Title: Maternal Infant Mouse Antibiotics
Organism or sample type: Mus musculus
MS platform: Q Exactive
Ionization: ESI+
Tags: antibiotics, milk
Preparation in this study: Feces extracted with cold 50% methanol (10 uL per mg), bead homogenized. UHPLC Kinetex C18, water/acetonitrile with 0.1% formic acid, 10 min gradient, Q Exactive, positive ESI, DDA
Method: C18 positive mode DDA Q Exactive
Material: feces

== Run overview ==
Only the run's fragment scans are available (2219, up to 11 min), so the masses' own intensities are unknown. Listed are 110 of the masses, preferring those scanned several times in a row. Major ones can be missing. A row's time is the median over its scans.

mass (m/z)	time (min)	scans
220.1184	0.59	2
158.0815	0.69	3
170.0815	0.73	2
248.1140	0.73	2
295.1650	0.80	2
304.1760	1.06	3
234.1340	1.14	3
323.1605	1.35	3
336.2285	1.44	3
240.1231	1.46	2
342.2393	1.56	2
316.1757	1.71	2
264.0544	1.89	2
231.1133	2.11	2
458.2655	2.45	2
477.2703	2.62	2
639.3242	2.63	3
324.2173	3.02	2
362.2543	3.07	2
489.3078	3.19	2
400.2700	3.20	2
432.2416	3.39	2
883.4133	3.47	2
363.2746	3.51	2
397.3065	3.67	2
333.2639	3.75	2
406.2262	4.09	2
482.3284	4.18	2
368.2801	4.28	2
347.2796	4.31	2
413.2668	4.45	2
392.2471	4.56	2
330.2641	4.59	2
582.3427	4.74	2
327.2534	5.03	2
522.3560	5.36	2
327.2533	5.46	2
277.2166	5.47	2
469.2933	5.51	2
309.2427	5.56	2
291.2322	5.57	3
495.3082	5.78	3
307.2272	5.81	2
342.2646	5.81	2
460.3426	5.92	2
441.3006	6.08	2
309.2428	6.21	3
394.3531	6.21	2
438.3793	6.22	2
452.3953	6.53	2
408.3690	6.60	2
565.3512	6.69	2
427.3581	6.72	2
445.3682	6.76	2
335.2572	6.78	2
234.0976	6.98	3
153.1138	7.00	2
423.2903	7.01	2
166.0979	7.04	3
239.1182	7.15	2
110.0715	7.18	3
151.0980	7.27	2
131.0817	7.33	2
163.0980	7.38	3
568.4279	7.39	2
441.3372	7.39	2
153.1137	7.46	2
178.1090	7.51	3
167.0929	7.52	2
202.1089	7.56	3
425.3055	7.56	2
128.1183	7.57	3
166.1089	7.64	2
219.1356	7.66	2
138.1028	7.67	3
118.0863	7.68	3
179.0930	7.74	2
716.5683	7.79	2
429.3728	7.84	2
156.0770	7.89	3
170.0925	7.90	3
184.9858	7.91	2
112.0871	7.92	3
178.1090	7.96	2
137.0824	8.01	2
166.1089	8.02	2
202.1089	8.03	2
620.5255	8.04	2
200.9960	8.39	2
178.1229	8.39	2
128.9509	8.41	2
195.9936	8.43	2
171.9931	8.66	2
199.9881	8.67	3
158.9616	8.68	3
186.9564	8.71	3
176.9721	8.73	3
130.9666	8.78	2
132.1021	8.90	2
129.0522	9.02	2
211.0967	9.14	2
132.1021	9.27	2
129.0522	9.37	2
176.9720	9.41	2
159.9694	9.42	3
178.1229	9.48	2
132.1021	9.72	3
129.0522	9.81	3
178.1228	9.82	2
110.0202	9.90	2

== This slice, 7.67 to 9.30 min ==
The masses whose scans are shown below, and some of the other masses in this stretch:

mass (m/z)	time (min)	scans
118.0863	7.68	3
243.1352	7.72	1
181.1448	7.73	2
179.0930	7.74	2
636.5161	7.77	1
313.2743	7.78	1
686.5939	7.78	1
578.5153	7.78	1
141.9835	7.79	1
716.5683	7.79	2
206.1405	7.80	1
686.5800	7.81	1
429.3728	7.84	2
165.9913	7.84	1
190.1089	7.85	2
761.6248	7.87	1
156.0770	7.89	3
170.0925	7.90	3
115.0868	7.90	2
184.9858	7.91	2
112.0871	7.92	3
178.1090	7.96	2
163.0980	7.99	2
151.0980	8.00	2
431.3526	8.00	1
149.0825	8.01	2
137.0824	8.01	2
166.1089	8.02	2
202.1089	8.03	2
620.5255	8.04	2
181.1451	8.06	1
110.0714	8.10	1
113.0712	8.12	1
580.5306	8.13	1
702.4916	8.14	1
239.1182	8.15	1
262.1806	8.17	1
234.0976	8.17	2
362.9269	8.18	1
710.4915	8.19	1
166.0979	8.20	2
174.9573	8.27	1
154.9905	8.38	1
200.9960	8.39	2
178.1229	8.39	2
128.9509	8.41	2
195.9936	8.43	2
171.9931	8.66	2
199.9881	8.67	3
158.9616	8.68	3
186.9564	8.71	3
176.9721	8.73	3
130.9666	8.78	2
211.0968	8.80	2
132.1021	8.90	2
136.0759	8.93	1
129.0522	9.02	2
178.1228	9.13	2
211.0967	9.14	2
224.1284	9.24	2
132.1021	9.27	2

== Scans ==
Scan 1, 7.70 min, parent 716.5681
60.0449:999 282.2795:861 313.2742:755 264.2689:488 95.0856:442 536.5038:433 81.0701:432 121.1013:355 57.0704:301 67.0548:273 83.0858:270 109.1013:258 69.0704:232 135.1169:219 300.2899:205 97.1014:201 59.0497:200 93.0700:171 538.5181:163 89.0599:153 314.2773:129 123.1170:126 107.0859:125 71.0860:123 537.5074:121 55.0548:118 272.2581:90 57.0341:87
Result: C40H78NO9+; most likely C40H77NO9 as [M+H]+. No structure assigned. Estimated probability 0.88. Class: Sphingolipids. A better scan would help confirm this.
Annotated peaks: 55.0548 = C4H7+; 57.0341 = C3H5O+; 57.0704 = C4H9+; 59.0497 = C3H7O+; 60.0449 = C2H6NO+; 67.0548 = C5H7+; 69.0704 = C5H9+; 71.0860 = C5H11+; 81.0701 = C6H9+; 83.0858 = C6H11+; 93.0700 = C7H9+; 95.0856 = C7H11+; 97.1014 = C7H13+; 107.0859 = C8H11+; 109.1013 = C8H13+; 123.1170 = C9H15+; 135.1169 = C10H15+; 264.2689 = C18H34N+; 272.2581 = C16H34NO2+; 282.2795 = C18H36NO+; 300.2899 = C18H38NO2+; 313.2742 = C19H37O3+; 536.5038 = C34H66NO3+

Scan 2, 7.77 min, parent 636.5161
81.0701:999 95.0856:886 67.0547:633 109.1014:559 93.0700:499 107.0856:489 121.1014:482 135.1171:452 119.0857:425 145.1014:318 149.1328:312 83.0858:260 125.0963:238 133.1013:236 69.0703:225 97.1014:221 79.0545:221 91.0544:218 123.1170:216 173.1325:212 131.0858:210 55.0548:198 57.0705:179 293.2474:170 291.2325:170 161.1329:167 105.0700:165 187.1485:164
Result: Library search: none. Ranked ion formulas (unconfirmed): C45H66NO+, score 0.39. Fragments with one fitting formula: 173.1325 C13H17+, 161.1329 C12H17+, 149.1328 C11H17+, 145.1014 C11H13+, 135.1171 C10H15+, 133.1013 C10H13+, 131.0858 C10H11+, 125.0963 C8H13O+, 123.1170 C9H15+, 119.0857 C9H11+, 109.1014 C8H13+, 107.0856 C8H11+, 105.0700 C8H9+, 97.1014 C7H13+, 95.0856 C7H11+, 93.0700 C7H9+, 91.0544 C7H7+, 83.0858 C6H11+, 81.0701 C6H9+, 79.0545 C6H7+, 69.0703 C5H9+, 67.0547 C5H7+.

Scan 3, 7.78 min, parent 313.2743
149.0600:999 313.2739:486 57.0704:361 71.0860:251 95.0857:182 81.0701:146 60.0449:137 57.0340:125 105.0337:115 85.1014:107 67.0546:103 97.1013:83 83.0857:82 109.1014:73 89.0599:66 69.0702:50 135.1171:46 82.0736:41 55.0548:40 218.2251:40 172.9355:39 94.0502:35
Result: Composition C19H37O3+; not identified further. Estimated probability 1.00. Class: Glycerolipids.
Annotated peaks: 57.0340 = C3H5O+; 57.0704 = C4H9+; 67.0546 = C5H7+; 69.0702 = C5H9+; 71.0860 = C5H11+; 81.0701 = C6H9+; 83.0857 = C6H11+; 85.1014 = C6H13+; 95.0857 = C7H11+; 97.1013 = C7H13+; 109.1014 = C8H13+; 135.1171 = C10H15+; 313.2739 = C19H37O3+ precursor

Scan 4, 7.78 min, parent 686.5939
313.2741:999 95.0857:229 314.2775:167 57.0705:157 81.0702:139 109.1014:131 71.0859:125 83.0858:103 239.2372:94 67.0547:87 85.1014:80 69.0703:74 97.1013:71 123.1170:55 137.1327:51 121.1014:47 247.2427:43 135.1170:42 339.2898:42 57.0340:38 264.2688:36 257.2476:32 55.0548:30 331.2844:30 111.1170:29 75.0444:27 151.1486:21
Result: C40H80NO7+; most likely C40H76O7 as [M+NH4]+. No structure assigned. Estimated probability 0.85.
Annotated peaks: 57.0705 = C4H9+; 67.0547 = C5H7+; 69.0703 = C5H9+; 71.0859 = C5H11+; 81.0702 = C6H9+; 83.0858 = C6H11+; 85.1014 = C6H13+; 95.0857 = C7H11+; 97.1013 = C7H13+; 109.1014 = C8H13+; 123.1170 = C9H15+; 135.1170 = C10H15+; 137.1327 = C10H17+; 239.2372 = C16H31O+; 247.2427 = C18H31+; 313.2741 = C19H37O3+; 339.2898 = C21H39O3+

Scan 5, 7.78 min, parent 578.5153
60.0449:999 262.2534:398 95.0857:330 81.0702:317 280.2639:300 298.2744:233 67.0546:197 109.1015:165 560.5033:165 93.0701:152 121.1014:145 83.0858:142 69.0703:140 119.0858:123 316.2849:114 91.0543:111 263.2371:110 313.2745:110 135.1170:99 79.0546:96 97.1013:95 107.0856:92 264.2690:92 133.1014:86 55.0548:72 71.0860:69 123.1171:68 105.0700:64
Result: Ion formula probably C36H68NO4+. Estimated probability 0.78.
Annotated peaks: 55.0548 = C4H7+; 60.0449 = C2H6NO+; 67.0546 = C5H7+; 69.0703 = C5H9+; 71.0860 = C5H11+; 79.0546 = C6H7+; 81.0702 = C6H9+; 83.0858 = C6H11+; 91.0543 = C7H7+; 93.0701 = C7H9+; 95.0857 = C7H11+; 97.1013 = C7H13+; 105.0700 = C8H9+; 107.0856 = C8H11+; 109.1015 = C8H13+; 119.0858 = C9H11+; 123.1171 = C9H15+; 133.1014 = C10H13+; 135.1170 = C10H15+; 262.2534 = C18H32N+; 263.2371 = C18H31O+; 264.2690 = C18H34N+; 280.2639 = C18H34NO+; 298.2744 = C18H36NO2+; 313.2745 = C19H37O3+; 316.2849 = C18H38NO3+; 560.5033 = C36H66NO3+

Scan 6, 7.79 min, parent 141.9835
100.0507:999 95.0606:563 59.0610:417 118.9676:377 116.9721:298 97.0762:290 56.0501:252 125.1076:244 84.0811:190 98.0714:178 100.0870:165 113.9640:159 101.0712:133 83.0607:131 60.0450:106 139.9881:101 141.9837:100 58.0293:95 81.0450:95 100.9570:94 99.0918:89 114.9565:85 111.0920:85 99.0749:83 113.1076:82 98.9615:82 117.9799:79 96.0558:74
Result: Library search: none. No confident formula.

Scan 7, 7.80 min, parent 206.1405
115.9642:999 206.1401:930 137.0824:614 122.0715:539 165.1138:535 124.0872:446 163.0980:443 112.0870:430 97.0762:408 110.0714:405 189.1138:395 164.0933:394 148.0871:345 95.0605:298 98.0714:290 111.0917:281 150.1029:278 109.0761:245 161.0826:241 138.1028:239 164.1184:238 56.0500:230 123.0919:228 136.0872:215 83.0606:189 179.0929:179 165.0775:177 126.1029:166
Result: Ion formula probably C10H16N5+. Estimated probability 0.68.
Annotated peaks: 56.0500 = C3H6N+; 83.0606 = C4H7N2+; 95.0605 = C5H7N2+; 97.0762 = C5H9N2+; 98.0714 = C4H8N3+; 109.0761 = C6H9N2+; 110.0714 = C5H8N3+; 111.0917 = C6H11N2+; 112.0870 = C5H10N3+; 122.0715 = C6H8N3+; 123.0919 = C7H11N2+; 124.0872 = C6H10N3+; 126.1029 = C6H12N3+; 136.0872 = C7H10N3+; 137.0824 = C6H9N4+; 138.1028 = C7H12N3+; 148.0871 = C8H10N3+; 150.1029 = C8H12N3+; 161.0826 = C8H9N4+; 163.0980 = C8H11N4+; 164.0933 = C7H10N5+; 164.1184 = C9H14N3+; 165.1138 = C8H13N4+; 189.1138 = C10H13N4+; 206.1401 = C10H16N5+ precursor

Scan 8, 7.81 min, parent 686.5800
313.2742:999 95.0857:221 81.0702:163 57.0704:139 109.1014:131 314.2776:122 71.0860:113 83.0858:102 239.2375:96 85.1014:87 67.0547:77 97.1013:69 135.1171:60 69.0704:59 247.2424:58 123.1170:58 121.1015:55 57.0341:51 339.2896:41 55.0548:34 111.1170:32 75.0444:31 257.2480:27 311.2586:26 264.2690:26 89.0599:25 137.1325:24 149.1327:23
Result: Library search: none. No confident formula. Fragments with one fitting formula: 135.1171 C10H15+, 123.1170 C9H15+, 109.1014 C8H13+, 97.1013 C7H13+, 95.0857 C7H11+, 85.1014 C6H13+, 83.0858 C6H11+, 81.0702 C6H9+, 71.0860 C5H11+, 69.0704 C5H9+, 67.0547 C5H7+.

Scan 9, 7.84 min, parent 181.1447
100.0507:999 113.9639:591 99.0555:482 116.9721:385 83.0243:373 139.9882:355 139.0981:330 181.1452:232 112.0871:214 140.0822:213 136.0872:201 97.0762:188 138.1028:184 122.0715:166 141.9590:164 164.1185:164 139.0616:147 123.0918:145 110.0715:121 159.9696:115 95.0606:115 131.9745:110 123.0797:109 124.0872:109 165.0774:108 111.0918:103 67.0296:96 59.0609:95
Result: Ion formula probably C9H17N4+. The call may need more than this one scan. Some main peaks are unassigned, so the spectrum may be mixed.

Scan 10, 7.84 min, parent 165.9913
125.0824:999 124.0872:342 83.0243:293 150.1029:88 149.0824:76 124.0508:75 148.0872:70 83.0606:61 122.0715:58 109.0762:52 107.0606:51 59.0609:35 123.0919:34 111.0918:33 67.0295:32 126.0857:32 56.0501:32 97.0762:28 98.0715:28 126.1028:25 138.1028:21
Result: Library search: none. No confident formula.

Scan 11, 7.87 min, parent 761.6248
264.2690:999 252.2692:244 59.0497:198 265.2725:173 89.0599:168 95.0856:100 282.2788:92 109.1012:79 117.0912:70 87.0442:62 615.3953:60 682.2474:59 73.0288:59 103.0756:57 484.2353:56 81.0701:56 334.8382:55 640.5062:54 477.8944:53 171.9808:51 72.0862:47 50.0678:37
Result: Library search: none. No confident formula. Fragments with one fitting formula: 117.0912 C6H13O2+, 109.1012 C8H13+, 103.0756 C5H11O2+, 95.0856 C7H11+, 89.0599 C4H9O2+, 87.0442 C4H7O2+, 81.0701 C6H9+, 73.0288 C3H5O2+, 59.0497 C3H7O+.

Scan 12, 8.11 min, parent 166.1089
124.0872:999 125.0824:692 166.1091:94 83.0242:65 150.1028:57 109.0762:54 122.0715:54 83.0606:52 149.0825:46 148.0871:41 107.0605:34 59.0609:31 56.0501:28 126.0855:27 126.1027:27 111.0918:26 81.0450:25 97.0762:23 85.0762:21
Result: Composition C7H12N5+; not identified further. Estimated probability 1.00.
Annotated peaks: 83.0606 = C4H7N2+; 109.0762 = C6H9N2+; 122.0715 = C6H8N3+; 124.0872 = C6H10N3+; 125.0824 = C5H9N4+; 149.0825 = C7H9N4+; 166.1091 = C7H12N5+ precursor

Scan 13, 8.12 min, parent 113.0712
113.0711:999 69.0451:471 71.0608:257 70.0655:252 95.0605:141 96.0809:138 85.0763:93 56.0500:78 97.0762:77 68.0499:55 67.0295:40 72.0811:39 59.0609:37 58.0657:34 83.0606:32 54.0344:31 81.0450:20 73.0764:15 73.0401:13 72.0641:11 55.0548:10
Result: Composition C5H9N2O+; not identified further. Estimated probability 1.00.
Annotated peaks: 54.0344 = C3H4N+; 56.0500 = C3H6N+; 58.0657 = C3H8N+; 59.0609 = C2H7N2+; 67.0295 = C3H3N2+; 68.0499 = C4H6N+; 69.0451 = C3H5N2+; 70.0655 = C4H8N+; 71.0608 = C3H7N2+; 81.0450 = C4H5N2+; 83.0606 = C4H7N2+; 85.0763 = C4H9N2+; 95.0605 = C5H7N2+; 113.0711 = C5H9N2O+ precursor

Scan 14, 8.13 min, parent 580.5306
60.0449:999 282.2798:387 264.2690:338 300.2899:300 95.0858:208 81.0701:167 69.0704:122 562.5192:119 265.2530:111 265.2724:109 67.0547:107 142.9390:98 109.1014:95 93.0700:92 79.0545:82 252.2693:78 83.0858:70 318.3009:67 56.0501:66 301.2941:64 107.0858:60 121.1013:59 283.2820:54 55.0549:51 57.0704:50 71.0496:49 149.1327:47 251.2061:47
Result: C36H70NO4+; most likely C36H69NO4 as [M+H]+. No structure assigned. Estimated probability 0.97.
Annotated peaks: 55.0549 = C4H7+; 56.0501 = C3H6N+; 57.0704 = C4H9+; 60.0449 = C2H6NO+; 67.0547 = C5H7+; 69.0704 = C5H9+; 71.0496 = C4H7O+; 79.0545 = C6H7+; 81.0701 = C6H9+; 83.0858 = C6H11+; 93.0700 = C7H9+; 95.0858 = C7H11+; 107.0858 = C8H11+; 109.1014 = C8H13+; 149.1327 = C11H17+; 252.2693 = C17H34N+; 264.2690 = C18H34N+; 265.2530 = C18H33O+; 282.2798 = C18H36NO+; 300.2899 = C18H38NO2+; 318.3009 = C18H40NO3+; 562.5192 = C36H68NO3+

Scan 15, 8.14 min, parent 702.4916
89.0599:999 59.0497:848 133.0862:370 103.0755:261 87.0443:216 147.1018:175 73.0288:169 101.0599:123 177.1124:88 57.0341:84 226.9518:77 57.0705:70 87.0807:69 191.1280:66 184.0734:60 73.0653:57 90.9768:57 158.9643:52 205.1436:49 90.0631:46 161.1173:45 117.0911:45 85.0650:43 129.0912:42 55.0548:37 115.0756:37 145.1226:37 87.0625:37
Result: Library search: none. Ranked ion formulas (unconfirmed): C34H73NO11P+, score 0.19. Fragments with one fitting formula: 147.1018 C7H15O3+, 133.0862 C6H13O3+, 103.0755 C5H11O2+, 101.0599 C5H9O2+, 89.0599 C4H9O2+, 87.0807 C5H11O+, 87.0443 C4H7O2+, 73.0653 C4H9O+, 73.0288 C3H5O2+, 59.0497 C3H7O+, 57.0341 C3H5O+.

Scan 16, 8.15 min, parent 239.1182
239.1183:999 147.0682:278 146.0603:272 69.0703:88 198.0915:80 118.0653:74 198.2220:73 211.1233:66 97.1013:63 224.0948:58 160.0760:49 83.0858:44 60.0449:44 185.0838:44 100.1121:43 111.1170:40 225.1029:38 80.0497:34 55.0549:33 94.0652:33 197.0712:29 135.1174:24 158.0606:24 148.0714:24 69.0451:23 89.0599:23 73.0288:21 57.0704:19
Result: Ion formula probably C15H15N2O+. Estimated probability 0.59.
Annotated peaks: 55.0549 = C4H7+; 57.0704 = C4H9+; 60.0449 = C2H6NO+; 69.0451 = C3H5N2+; 69.0703 = C5H9+; 80.0497 = C5H6N+; 94.0652 = C6H8N+; 118.0653 = C8H8N+; 146.0603 = C9H8NO+; 147.0682 = C9H9NO+•; 158.0606 = C10H8NO+; 160.0760 = C10H10NO+; 185.0838 = C12H11NO+•; 197.0712 = C12H9N2O+; 198.0915 = C13H12NO+; 211.1233 = C14H15N2+; 224.0948 = C14H12N2O+•; 225.1029 = C14H13N2O+; 239.1183 = C15H15N2O+ precursor

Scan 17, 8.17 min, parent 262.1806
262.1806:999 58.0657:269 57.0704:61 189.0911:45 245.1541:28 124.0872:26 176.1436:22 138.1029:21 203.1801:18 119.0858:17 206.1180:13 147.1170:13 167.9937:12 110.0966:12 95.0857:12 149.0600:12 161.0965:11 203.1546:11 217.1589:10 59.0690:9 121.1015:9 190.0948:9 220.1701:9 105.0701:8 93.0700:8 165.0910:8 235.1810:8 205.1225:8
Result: Composition C16H24NO2+; not identified further. Estimated probability 1.00.
Annotated peaks: 57.0704 = C4H9+; 58.0657 = C3H8N+; 95.0857 = C7H11+; 110.0966 = C7H12N+; 119.0858 = C9H11+; 147.1170 = C11H15+; 149.0600 = C9H9O2+; 161.0965 = C11H13O+; 176.1436 = C12H18N+; 189.0911 = C12H13O2+; 203.1801 = C15H23+; 206.1180 = C12H16NO2+; 245.1541 = C16H21O2+; 262.1806 = C16H24NO2+ precursor

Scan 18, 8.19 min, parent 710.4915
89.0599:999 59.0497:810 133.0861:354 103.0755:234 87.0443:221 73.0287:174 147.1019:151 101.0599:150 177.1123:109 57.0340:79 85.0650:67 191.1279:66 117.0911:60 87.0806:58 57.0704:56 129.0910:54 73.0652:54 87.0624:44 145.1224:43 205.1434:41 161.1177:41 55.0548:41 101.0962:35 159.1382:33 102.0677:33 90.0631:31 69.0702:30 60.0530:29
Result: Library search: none. No confident formula. Fragments with one fitting formula: 147.1019 C7H15O3+, 133.0861 C6H13O3+, 129.0910 C7H13O2+, 117.0911 C6H13O2+, 103.0755 C5H11O2+, 101.0599 C5H9O2+, 89.0599 C4H9O2+, 87.0806 C5H11O+, 87.0443 C4H7O2+, 85.0650 C5H9O+, 73.0652 C4H9O+, 73.0287 C3H5O2+, 59.0497 C3H7O+, 57.0704 C4H9+, 57.0340 C3H5O+.

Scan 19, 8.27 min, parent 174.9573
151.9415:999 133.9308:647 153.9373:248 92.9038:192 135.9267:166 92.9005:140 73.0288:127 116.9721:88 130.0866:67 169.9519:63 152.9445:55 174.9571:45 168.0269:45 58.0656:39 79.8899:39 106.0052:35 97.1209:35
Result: Reads as inorganic or metal-containing ion. Estimated probability 0.80.

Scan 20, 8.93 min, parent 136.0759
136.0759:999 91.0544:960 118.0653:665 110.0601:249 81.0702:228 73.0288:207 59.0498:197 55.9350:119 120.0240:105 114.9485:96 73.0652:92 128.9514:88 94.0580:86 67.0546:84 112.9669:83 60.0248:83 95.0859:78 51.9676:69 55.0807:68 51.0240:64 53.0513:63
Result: Composition C8H10NO+; not identified further. Estimated probability 0.97.
Annotated peaks: 59.0498 = C3H7O+; 67.0546 = C5H7+; 81.0702 = C6H9+; 91.0544 = C7H7+; 110.0601 = C6H8NO+; 118.0653 = C8H8N+; 136.0759 = C8H10NO+ precursor

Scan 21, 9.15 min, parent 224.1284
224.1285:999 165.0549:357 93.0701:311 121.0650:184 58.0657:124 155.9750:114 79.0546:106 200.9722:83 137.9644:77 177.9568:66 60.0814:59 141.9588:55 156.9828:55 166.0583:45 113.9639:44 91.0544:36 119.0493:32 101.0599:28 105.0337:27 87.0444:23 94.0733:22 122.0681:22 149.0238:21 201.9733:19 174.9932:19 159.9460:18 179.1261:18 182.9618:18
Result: Composition C12H18NO3+; not identified further. Estimated probability 1.00.
Annotated peaks: 58.0657 = C3H8N+; 60.0814 = C3H10N+; 79.0546 = C6H7+; 87.0444 = C4H7O2+; 91.0544 = C7H7+; 93.0701 = C7H9+; 101.0599 = C5H9O2+; 105.0337 = C7H5O+; 119.0493 = C8H7O+; 121.0650 = C8H9O+; 165.0549 = C9H9O3+; 224.1285 = C12H18NO3+ precursor

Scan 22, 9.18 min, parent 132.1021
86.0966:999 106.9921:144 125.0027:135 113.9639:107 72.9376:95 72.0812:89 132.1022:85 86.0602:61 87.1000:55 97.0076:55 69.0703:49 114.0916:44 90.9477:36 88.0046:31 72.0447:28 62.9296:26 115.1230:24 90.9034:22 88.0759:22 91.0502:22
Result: C6H14NO2+; most likely C6H13NO2 as [M+H]+. No structure assigned. Estimated probability 0.98. Class: Carboxylic acids and derivatives.
Annotated peaks: 69.0703 = C5H9+; 72.0812 = C4H10N+; 86.0602 = C4H8NO+; 86.0966 = C5H12N+; 114.0916 = C6H12NO+; 132.1022 = C6H14NO2+ precursor
Structure candidates for C6H13NO2 [M+H]+, most likely first: Leucine, CC(C)CC(N)C(=O)O, p=0.32; Isoleucine, CCC(C)C(N)C(=O)O, p=0.10; other, p=0.58

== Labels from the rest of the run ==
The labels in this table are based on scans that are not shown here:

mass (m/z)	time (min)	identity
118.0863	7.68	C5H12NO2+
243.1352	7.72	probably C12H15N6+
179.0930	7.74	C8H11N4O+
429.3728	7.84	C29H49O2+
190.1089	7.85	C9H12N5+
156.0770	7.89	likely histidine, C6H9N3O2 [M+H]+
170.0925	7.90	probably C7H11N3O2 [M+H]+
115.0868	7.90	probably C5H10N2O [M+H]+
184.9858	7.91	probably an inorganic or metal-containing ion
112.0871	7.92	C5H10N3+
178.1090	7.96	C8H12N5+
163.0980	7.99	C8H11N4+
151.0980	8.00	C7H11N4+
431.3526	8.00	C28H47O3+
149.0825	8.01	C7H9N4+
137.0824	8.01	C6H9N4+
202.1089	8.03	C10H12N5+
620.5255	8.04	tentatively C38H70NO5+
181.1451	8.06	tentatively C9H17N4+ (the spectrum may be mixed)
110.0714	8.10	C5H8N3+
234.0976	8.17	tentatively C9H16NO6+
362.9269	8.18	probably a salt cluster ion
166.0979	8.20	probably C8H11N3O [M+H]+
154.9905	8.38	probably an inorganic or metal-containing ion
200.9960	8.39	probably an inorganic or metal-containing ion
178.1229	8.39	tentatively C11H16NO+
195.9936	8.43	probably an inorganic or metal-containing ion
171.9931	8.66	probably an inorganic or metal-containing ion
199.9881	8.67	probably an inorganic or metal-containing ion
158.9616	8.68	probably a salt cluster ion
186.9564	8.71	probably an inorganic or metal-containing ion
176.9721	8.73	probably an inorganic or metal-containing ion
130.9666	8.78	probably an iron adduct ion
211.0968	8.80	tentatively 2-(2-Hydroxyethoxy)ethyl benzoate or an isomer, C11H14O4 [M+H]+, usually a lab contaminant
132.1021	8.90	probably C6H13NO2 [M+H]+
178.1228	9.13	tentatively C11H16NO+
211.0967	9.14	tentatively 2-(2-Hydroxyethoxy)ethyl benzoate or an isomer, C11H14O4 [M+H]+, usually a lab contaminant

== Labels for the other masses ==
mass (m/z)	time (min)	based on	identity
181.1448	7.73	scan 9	tentatively C9H17N4+ (the spectrum may be mixed)
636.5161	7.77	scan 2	no label
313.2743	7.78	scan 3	C19H37O3+
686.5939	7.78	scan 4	probably C40H76O7 [M+NH4]+
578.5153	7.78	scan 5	tentatively C36H68NO4+
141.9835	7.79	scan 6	no label
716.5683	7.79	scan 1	probably C40H77NO9 [M+H]+
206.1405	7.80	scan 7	tentatively C10H16N5+
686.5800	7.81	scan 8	no label
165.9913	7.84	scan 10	no label
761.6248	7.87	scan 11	no label
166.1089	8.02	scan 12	C7H12N5+
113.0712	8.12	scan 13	C5H9N2O+
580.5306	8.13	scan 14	probably C36H69NO4 [M+H]+
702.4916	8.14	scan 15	no label
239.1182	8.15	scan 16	tentatively C15H15N2O+
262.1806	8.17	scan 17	C16H24NO2+
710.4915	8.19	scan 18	no label
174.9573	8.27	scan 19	probably an inorganic or metal-containing ion
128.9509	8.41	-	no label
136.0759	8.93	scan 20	C8H10NO+
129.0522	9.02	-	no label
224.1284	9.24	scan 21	C12H18NO3+
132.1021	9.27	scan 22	probably C6H13NO2 [M+H]+